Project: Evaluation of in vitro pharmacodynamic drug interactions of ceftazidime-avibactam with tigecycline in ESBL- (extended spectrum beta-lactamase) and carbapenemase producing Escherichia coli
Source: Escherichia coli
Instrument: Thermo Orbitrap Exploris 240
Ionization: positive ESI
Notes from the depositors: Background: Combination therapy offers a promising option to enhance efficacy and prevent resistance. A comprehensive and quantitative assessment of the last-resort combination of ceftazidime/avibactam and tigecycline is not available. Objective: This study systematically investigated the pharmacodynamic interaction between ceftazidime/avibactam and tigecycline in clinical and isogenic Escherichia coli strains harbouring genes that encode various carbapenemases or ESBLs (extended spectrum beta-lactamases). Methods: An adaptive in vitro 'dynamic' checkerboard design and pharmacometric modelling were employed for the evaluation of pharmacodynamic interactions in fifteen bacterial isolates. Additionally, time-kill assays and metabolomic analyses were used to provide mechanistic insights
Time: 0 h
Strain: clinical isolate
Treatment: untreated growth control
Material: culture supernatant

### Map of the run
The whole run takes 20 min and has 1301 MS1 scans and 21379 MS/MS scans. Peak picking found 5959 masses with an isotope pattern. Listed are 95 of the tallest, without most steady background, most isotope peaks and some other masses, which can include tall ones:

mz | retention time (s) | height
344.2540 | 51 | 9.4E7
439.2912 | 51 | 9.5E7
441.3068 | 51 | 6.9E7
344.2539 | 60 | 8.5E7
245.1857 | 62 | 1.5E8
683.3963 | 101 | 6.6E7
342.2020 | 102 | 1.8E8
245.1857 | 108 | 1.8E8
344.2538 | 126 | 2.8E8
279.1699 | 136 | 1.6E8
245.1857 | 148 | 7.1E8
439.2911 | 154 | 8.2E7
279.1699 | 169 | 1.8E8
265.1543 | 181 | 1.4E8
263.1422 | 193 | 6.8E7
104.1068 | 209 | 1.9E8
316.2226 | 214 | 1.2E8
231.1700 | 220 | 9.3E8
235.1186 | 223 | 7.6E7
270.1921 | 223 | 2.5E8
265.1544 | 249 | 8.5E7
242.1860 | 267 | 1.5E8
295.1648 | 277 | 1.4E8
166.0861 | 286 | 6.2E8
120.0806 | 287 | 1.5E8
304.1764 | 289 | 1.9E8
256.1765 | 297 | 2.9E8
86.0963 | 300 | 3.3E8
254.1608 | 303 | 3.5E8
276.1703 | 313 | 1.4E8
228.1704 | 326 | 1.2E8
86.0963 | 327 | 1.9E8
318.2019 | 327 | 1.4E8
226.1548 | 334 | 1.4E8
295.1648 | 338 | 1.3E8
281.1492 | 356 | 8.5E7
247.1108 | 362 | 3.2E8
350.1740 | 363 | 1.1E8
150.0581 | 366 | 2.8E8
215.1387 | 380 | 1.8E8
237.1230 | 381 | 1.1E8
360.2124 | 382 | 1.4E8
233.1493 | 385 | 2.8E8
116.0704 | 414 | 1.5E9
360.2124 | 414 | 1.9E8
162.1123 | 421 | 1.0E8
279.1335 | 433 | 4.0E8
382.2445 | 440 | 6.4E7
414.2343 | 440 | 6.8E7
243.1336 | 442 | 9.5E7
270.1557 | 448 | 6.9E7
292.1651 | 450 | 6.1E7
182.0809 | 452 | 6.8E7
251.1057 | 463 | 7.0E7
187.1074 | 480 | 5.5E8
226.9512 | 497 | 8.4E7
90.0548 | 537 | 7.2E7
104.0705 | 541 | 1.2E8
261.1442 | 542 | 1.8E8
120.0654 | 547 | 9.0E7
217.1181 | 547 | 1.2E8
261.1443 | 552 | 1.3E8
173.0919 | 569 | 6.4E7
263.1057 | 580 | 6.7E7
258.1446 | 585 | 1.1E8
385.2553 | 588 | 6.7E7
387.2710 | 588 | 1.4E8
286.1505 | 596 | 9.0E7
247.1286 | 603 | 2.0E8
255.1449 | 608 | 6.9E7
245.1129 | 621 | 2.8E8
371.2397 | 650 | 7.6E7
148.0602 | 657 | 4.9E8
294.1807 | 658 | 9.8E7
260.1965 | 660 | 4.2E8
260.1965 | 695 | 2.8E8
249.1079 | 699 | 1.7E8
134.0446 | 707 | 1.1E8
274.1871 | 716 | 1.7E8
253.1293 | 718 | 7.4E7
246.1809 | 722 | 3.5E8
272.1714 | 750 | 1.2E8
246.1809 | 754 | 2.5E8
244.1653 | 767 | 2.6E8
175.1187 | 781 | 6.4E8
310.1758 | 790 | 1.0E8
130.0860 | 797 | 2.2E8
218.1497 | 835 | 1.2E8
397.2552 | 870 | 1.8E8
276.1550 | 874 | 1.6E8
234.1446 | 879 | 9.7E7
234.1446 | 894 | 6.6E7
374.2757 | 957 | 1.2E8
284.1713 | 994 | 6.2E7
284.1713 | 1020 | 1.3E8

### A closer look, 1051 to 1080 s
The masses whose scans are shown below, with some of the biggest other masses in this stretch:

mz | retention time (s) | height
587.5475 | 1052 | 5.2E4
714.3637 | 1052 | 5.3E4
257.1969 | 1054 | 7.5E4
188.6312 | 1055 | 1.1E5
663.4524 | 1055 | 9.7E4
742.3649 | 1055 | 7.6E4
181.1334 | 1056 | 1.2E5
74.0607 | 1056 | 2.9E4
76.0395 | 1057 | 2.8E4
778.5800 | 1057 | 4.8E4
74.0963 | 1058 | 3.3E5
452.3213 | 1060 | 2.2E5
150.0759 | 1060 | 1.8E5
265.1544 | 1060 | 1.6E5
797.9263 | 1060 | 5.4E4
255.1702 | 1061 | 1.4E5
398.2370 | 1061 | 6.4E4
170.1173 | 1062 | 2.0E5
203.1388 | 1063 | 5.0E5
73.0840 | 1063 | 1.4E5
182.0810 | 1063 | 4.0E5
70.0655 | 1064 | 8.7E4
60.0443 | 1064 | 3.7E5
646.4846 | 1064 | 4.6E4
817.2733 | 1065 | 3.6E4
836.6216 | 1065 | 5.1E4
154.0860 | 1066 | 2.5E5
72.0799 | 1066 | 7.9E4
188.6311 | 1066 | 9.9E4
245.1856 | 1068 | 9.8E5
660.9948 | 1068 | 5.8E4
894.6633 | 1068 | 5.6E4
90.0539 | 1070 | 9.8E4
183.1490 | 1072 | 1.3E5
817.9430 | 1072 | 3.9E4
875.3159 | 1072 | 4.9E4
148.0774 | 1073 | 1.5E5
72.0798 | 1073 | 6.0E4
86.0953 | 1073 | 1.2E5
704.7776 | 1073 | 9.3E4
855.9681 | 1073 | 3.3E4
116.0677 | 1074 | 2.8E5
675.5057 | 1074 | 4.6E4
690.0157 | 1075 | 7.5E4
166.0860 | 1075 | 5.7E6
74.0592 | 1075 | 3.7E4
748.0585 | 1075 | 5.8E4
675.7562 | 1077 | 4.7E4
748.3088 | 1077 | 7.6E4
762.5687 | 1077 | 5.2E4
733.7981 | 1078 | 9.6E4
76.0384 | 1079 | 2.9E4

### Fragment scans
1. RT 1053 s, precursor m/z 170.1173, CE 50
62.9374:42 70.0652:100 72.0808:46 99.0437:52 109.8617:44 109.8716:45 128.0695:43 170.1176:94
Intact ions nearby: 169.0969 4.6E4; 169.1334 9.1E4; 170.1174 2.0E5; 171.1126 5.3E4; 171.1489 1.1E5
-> Composition C9H16NO2+; not identified further. This scan alone may not settle the call. Estimated probability 0.98.
Fragment ions: 170.1176 = precursor; 99.0437 = C5H7O2+ (C4H9N lost); 72.0808 = C4H10N+ (C5H6O2 lost); 70.0652 = C4H8N+ (C5H8O2 lost)

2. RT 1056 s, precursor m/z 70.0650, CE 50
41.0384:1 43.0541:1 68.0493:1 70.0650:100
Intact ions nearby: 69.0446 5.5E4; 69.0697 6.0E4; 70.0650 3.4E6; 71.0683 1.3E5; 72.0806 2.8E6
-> Composition C4H8N+; not identified further. Estimated probability 0.99.
Fragment ions: 70.0650 = precursor; 43.0541 = C3H7+ (HCN lost); 41.0384 = C3H5+ (CH3N lost)

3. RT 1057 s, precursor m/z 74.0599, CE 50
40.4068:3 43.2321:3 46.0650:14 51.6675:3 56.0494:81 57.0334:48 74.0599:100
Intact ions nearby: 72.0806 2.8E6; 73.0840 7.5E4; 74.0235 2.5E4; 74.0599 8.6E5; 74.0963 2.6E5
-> C3H8NO+; most likely C3H7NO as [M+H]+. No structure assigned. Estimated probability 0.89.
Possible structures for C3H7NO [M+H]+ (probability): Aminoacetone, CC(=O)CN (0.39); Propanamide, CCC(N)=O (0.09); 2-aminoprop-2-en-1-ol, C=C(N)CO (0.03); something else (0.49)
Fragment ions: 74.0599 = precursor; 57.0334 = C3H5O+ (NH3 lost); 56.0494 = C3H6N+ (H2O lost); 46.0650 = C2H8N+ (CO lost)

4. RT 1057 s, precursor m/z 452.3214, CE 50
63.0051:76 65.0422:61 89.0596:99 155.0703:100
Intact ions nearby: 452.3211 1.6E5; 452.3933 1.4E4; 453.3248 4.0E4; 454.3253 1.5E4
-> [M+NH4]+ of C22H42O8; probably Bis[2-(2-butoxyethoxy)ethyl] hexandioate, CCCCOCCOCCOC(=O)CCCCC(=O)OCCOCCOCCCC or a near isomer. This scan alone may not settle the call. Estimated probability 0.77.
Possible structures for C22H42O8 [M+NH4]+ (probability): Bis[2-(2-butoxyethoxy)ethyl] hexandioate, CCCCOCCOCCOC(=O)CCCCC(=O)OCCOCCOCCCC (0.47); bis[2-(2-butoxyethoxy)ethyl] 3-methylpentanedioate, CCCCOCCOCCOC(=O)CC(C)CC(=O)OCCOCCOCCCC (0.07); bis[2-(2-butoxyethoxy)ethyl] 2,3-dimethylbutanedioate, CCCCOCCOCCOC(=O)C(C)C(C)C(=O)OCCOCCOCCCC (0.04); bis[2-(2-butoxyethoxy)ethyl] 2-methylpentanedioate, CCCCOCCOCCOC(=O)CCC(C)C(=O)OCCOCCOCCCC (0.03); something else (0.39)
Fragment ions: 155.0703 = C8H11O3+; 89.0596 = C4H9O2+

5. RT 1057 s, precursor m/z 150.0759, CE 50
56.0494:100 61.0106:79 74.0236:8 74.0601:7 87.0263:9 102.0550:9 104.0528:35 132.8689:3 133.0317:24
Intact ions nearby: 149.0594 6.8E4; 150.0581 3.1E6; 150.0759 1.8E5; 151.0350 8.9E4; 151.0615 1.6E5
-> C5H12NO4+; most likely C5H11NO4 as [M+H]+. No structure assigned. Some main peaks are unassigned, so the spectrum may be mixed. The spectrum may be mixed.

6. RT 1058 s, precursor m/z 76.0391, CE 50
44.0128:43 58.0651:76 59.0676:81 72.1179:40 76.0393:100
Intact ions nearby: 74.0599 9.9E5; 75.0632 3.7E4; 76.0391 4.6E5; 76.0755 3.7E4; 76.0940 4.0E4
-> Ion formula probably C2H6NO2+. Some main peaks are unassigned, so the spectrum may be mixed.

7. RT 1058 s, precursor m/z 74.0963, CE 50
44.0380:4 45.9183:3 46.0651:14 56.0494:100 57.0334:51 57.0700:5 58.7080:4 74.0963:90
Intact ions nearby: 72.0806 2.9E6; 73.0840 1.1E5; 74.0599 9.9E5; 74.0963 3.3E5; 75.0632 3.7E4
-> C4H12N+; most likely C4H11N as [M+H]+. No structure assigned. The spectrum may be mixed.

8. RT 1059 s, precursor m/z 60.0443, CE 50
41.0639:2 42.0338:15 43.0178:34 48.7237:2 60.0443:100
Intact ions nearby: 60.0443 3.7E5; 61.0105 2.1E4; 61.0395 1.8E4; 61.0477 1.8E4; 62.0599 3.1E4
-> C2H6NO+; most likely C2H5NO as [M+H]+. No structure assigned. Estimated probability 0.99.
Possible structures for C2H5NO [M+H]+ (probability): Acetamide, CC(N)=O (0.39); something else (0.61)
Fragment ions: 60.0443 = precursor; 43.0178 = C2H3O+ (NH3 lost); 42.0338 = C2H4N+ (H2O lost)

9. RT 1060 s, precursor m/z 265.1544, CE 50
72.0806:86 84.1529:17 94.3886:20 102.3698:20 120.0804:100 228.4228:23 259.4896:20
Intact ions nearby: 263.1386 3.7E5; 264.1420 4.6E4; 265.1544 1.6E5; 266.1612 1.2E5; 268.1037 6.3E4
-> [M+H]+ of C14H20N2O3; probably Phenylalanylvaline, CC(C)C(NC(=O)C(N)Cc1ccccc1)C(=O)O or a near isomer. Estimated probability 0.74. Likely class: Carboxylic acids and derivatives. This scan alone may not settle the call.
Fragment ions: 120.0804 = C8H10N+ (C6H11NO3 lost); 72.0806 = C4H10N+ (C10H11NO3 lost)

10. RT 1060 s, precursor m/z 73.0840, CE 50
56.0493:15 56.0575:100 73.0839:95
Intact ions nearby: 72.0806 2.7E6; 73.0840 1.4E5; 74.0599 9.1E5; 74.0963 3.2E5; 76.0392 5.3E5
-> Composition C4H10N+; not identified further. What was isolated is the M+1 isotope of that ion.

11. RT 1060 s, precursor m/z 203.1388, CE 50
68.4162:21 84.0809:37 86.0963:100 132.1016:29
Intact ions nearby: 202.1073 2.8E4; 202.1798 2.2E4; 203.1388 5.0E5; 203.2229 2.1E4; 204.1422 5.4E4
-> C9H19N2O3+; most likely C9H18N2O3 as [M+H]+. No structure assigned. Estimated probability 0.98.
Possible structures for C9H18N2O3 [M+H]+ (probability): Ala-Leu, CC(C)CC(NC(=O)C(C)N)C(=O)O (0.39); Ala-Ile, CCC(C)C(NC(=O)C(C)N)C(=O)O (0.10); something else (0.51)
Fragment ions: 132.1016 = C6H14NO2+ (C3H5NO lost); 86.0963 = C5H12N+ (C4H7NO3 lost); 84.0809 = C5H10N+ (C4H9NO3 lost)

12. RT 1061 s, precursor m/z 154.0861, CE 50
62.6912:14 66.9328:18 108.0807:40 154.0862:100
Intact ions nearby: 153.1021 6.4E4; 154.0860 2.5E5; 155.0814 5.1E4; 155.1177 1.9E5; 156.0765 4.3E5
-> C8H12NO2+; most likely C8H11NO2 as [M+H]+. No structure assigned. This scan alone may not settle the call. Estimated probability 0.75.
Fragment ions: 154.0862 = precursor; 108.0807 = C7H10N+ (CH2O2 lost)

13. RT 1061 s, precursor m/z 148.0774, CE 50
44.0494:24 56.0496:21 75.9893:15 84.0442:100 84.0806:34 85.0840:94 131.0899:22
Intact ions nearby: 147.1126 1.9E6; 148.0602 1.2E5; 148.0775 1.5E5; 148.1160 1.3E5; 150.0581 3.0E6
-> By mass alone: 84.0806 C5H10N+, 56.0496 C3H6N+, 44.0494 C2H6N+. Possible markers: 84.0806 (lysine or pipecolate immonium). The spectrum may be mixed.

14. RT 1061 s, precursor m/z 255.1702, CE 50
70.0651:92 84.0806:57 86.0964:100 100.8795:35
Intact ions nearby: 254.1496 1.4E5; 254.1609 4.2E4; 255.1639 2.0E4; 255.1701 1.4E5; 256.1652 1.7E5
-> Ion formula probably C13H23N2O3+. Estimated probability 0.83.
Fragment ions: 86.0964 = C5H12N+ (C8H11NO3 lost); 84.0806 = C5H10N+ (C8H13NO3 lost); 70.0651 = C4H8N+ (C9H15NO3 lost)

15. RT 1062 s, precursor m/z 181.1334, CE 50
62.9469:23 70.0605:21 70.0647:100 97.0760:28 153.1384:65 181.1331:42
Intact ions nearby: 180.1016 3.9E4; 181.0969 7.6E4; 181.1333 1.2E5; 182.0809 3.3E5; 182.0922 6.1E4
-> C10H17N2O+; most likely C10H16N2O as [M+H]+. No structure assigned. Estimated probability 0.79.
Possible structures for C10H16N2O [M+H]+ (probability): 2-(3,4-dihydro-2H-pyrrol-4-yl)piperidine-1-carbaldehyde, O=CN1CCCCC1C1C=NCC1 (0.05); O=CN1CCCN2CCCCC=C12 (0.05); O=C1CN(C2CC2)CC2CCCN12 (0.05); something else (0.85)
Fragment ions: 181.1331 = precursor; 153.1384 = C9H17N2+ (CO lost); 97.0760 = C5H9N2+ (C5H8O lost); 70.0647 = C4H8N+ (C6H9NO lost)

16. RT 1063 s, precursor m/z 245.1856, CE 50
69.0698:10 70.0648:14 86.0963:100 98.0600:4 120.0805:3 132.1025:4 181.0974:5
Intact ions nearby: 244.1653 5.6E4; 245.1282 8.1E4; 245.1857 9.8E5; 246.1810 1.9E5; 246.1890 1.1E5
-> [M+H]+ of C12H24N2O3; a weak lead is H-Leu-Ile-OH, CCC(C)C(NC(=O)C(N)CC(C)C)C(=O)O or something close to it. Estimated probability 0.58. Likely class: Carboxylic acids and derivatives.
Fragment ions: 132.1025 = C6H14NO2+ (C6H11NO lost); 98.0600 = C5H8NO+ (C7H17NO2 lost); 86.0963 = C5H12N+ (C7H13NO3 lost); 70.0648 = C4H8N+ (C8H17NO3 lost); 69.0698 = C5H9+ (C7H16N2O3 lost)

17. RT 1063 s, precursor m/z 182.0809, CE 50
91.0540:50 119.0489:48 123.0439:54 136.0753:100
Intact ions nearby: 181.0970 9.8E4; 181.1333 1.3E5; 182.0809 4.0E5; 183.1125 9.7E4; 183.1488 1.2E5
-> [M+H]+ of C9H11NO3; a weak lead is Tyrosine, NC(Cc1ccc(O)cc1)C(=O)O or something close to it. Estimated probability 0.64.
Possible structures for C9H11NO3 [M+H]+ (probability): Tyrosine, NC(Cc1ccc(O)cc1)C(=O)O (0.43); 3-Hydroxyphenylalanine, NC(Cc1cccc(O)c1)C(=O)O (0.03); o-Tyrosine, NC(Cc1ccccc1O)C(=O)O (0.03); something else (0.51)
Fragment ions: 136.0753 = C8H10NO+ (CH2O2 lost); 123.0439 = C7H7O2+ (C2H5NO lost); 119.0489 = C8H7O+ (CH5NO2 lost); 91.0540 = C7H7+ (C2H5NO3 lost)

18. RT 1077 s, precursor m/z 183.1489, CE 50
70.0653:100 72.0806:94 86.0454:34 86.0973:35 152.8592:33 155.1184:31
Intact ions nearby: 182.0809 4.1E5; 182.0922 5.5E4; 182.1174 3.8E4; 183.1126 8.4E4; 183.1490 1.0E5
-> Composition C10H19N2O+; not identified further. Estimated probability 1.00.
Fragment ions: 155.1184 = C8H15N2O+ (C2H4 lost); 86.0973 = C5H12N+ (C5H7NO lost); 72.0806 = C4H10N+ (C6H9NO lost); 70.0653 = C4H8N+ (C6H11NO lost)

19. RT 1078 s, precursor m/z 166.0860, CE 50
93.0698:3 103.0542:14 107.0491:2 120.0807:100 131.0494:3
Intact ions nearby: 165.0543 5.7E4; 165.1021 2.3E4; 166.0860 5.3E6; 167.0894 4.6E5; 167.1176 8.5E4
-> Level 2: Phenylalanine | C9H11NO2 | [M+H]+ | NC(Cc1ccccc1)C(=O)O No standard was run, so an isomer is possible.
Fragment ions: 131.0494 = C9H7O+ (H2O + NH3 lost); 120.0807 = C8H10N+ (CH2O2 lost); 107.0491 = C7H7O+ (C2H5NO lost); 103.0542 = C8H7+ (CH5NO2 lost); 93.0698 = C7H9+ (C2H3NO2 lost)

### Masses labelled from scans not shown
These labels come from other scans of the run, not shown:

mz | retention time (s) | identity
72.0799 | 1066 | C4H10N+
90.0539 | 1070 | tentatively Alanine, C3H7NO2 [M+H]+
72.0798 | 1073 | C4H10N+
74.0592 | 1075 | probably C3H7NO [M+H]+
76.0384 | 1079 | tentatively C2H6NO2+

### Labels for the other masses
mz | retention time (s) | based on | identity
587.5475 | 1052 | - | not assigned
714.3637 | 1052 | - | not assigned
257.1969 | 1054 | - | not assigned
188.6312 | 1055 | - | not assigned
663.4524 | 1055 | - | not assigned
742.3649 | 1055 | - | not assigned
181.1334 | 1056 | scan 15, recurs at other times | probably C10H16N2O [M+H]+ (perhaps background, or a peak's tail)
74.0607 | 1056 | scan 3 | probably C3H7NO [M+H]+
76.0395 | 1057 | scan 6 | tentatively C2H6NO2+ (the spectrum may be mixed)
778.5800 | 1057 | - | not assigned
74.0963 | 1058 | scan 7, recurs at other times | probably C4H11N [M+H]+ (the spectrum may be mixed) (perhaps background, or a peak's tail)
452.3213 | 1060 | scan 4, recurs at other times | likely Bis[2-(2-butoxyethoxy)ethyl] hexandioate or an isomer, C22H42O8 [M+NH4]+, usually a lab contaminant (perhaps background, or a peak's tail)
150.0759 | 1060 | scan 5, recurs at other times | probably C5H11NO4 [M+H]+ (the spectrum may be mixed) (perhaps background, or a peak's tail)
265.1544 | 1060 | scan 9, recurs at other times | likely Phenylalanylvaline or an isomer, C14H20N2O3 [M+H]+ (perhaps background, or a peak's tail)
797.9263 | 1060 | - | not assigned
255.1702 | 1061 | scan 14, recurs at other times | tentatively C13H23N2O3+ (perhaps background, or a peak's tail)
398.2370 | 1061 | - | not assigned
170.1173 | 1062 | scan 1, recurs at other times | probably C9H16NO2+ (perhaps background, or a peak's tail)
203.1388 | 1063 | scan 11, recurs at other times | probably C9H18N2O3 [M+H]+ (perhaps background, or a peak's tail)
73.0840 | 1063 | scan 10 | perhaps an isotope peak of C4H10N+
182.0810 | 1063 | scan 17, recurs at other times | tentatively Tyrosine or an isomer, C9H11NO3 [M+H]+ (perhaps background, or a peak's tail)
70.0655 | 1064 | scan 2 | C4H8N+
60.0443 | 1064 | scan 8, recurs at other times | probably C2H5NO [M+H]+ (perhaps background, or a peak's tail)
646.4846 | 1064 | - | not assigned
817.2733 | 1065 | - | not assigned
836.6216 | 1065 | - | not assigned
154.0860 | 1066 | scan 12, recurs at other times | probably C8H11NO2 [M+H]+ (perhaps background, or a peak's tail)
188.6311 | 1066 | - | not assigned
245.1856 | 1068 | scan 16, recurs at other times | tentatively H-Leu-Ile-OH or an isomer, C12H24N2O3 [M+H]+ (perhaps background, or a peak's tail)
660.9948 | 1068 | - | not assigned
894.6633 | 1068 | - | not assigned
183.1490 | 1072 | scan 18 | C10H19N2O+
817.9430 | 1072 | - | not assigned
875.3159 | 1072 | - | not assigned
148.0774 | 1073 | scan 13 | not assigned
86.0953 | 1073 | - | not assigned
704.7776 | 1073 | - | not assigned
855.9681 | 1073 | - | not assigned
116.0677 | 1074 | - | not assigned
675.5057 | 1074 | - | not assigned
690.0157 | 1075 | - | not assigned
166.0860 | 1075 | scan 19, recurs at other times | putatively Phenylalanine, C9H11NO2 [M+H]+ (perhaps background, or a peak's tail)
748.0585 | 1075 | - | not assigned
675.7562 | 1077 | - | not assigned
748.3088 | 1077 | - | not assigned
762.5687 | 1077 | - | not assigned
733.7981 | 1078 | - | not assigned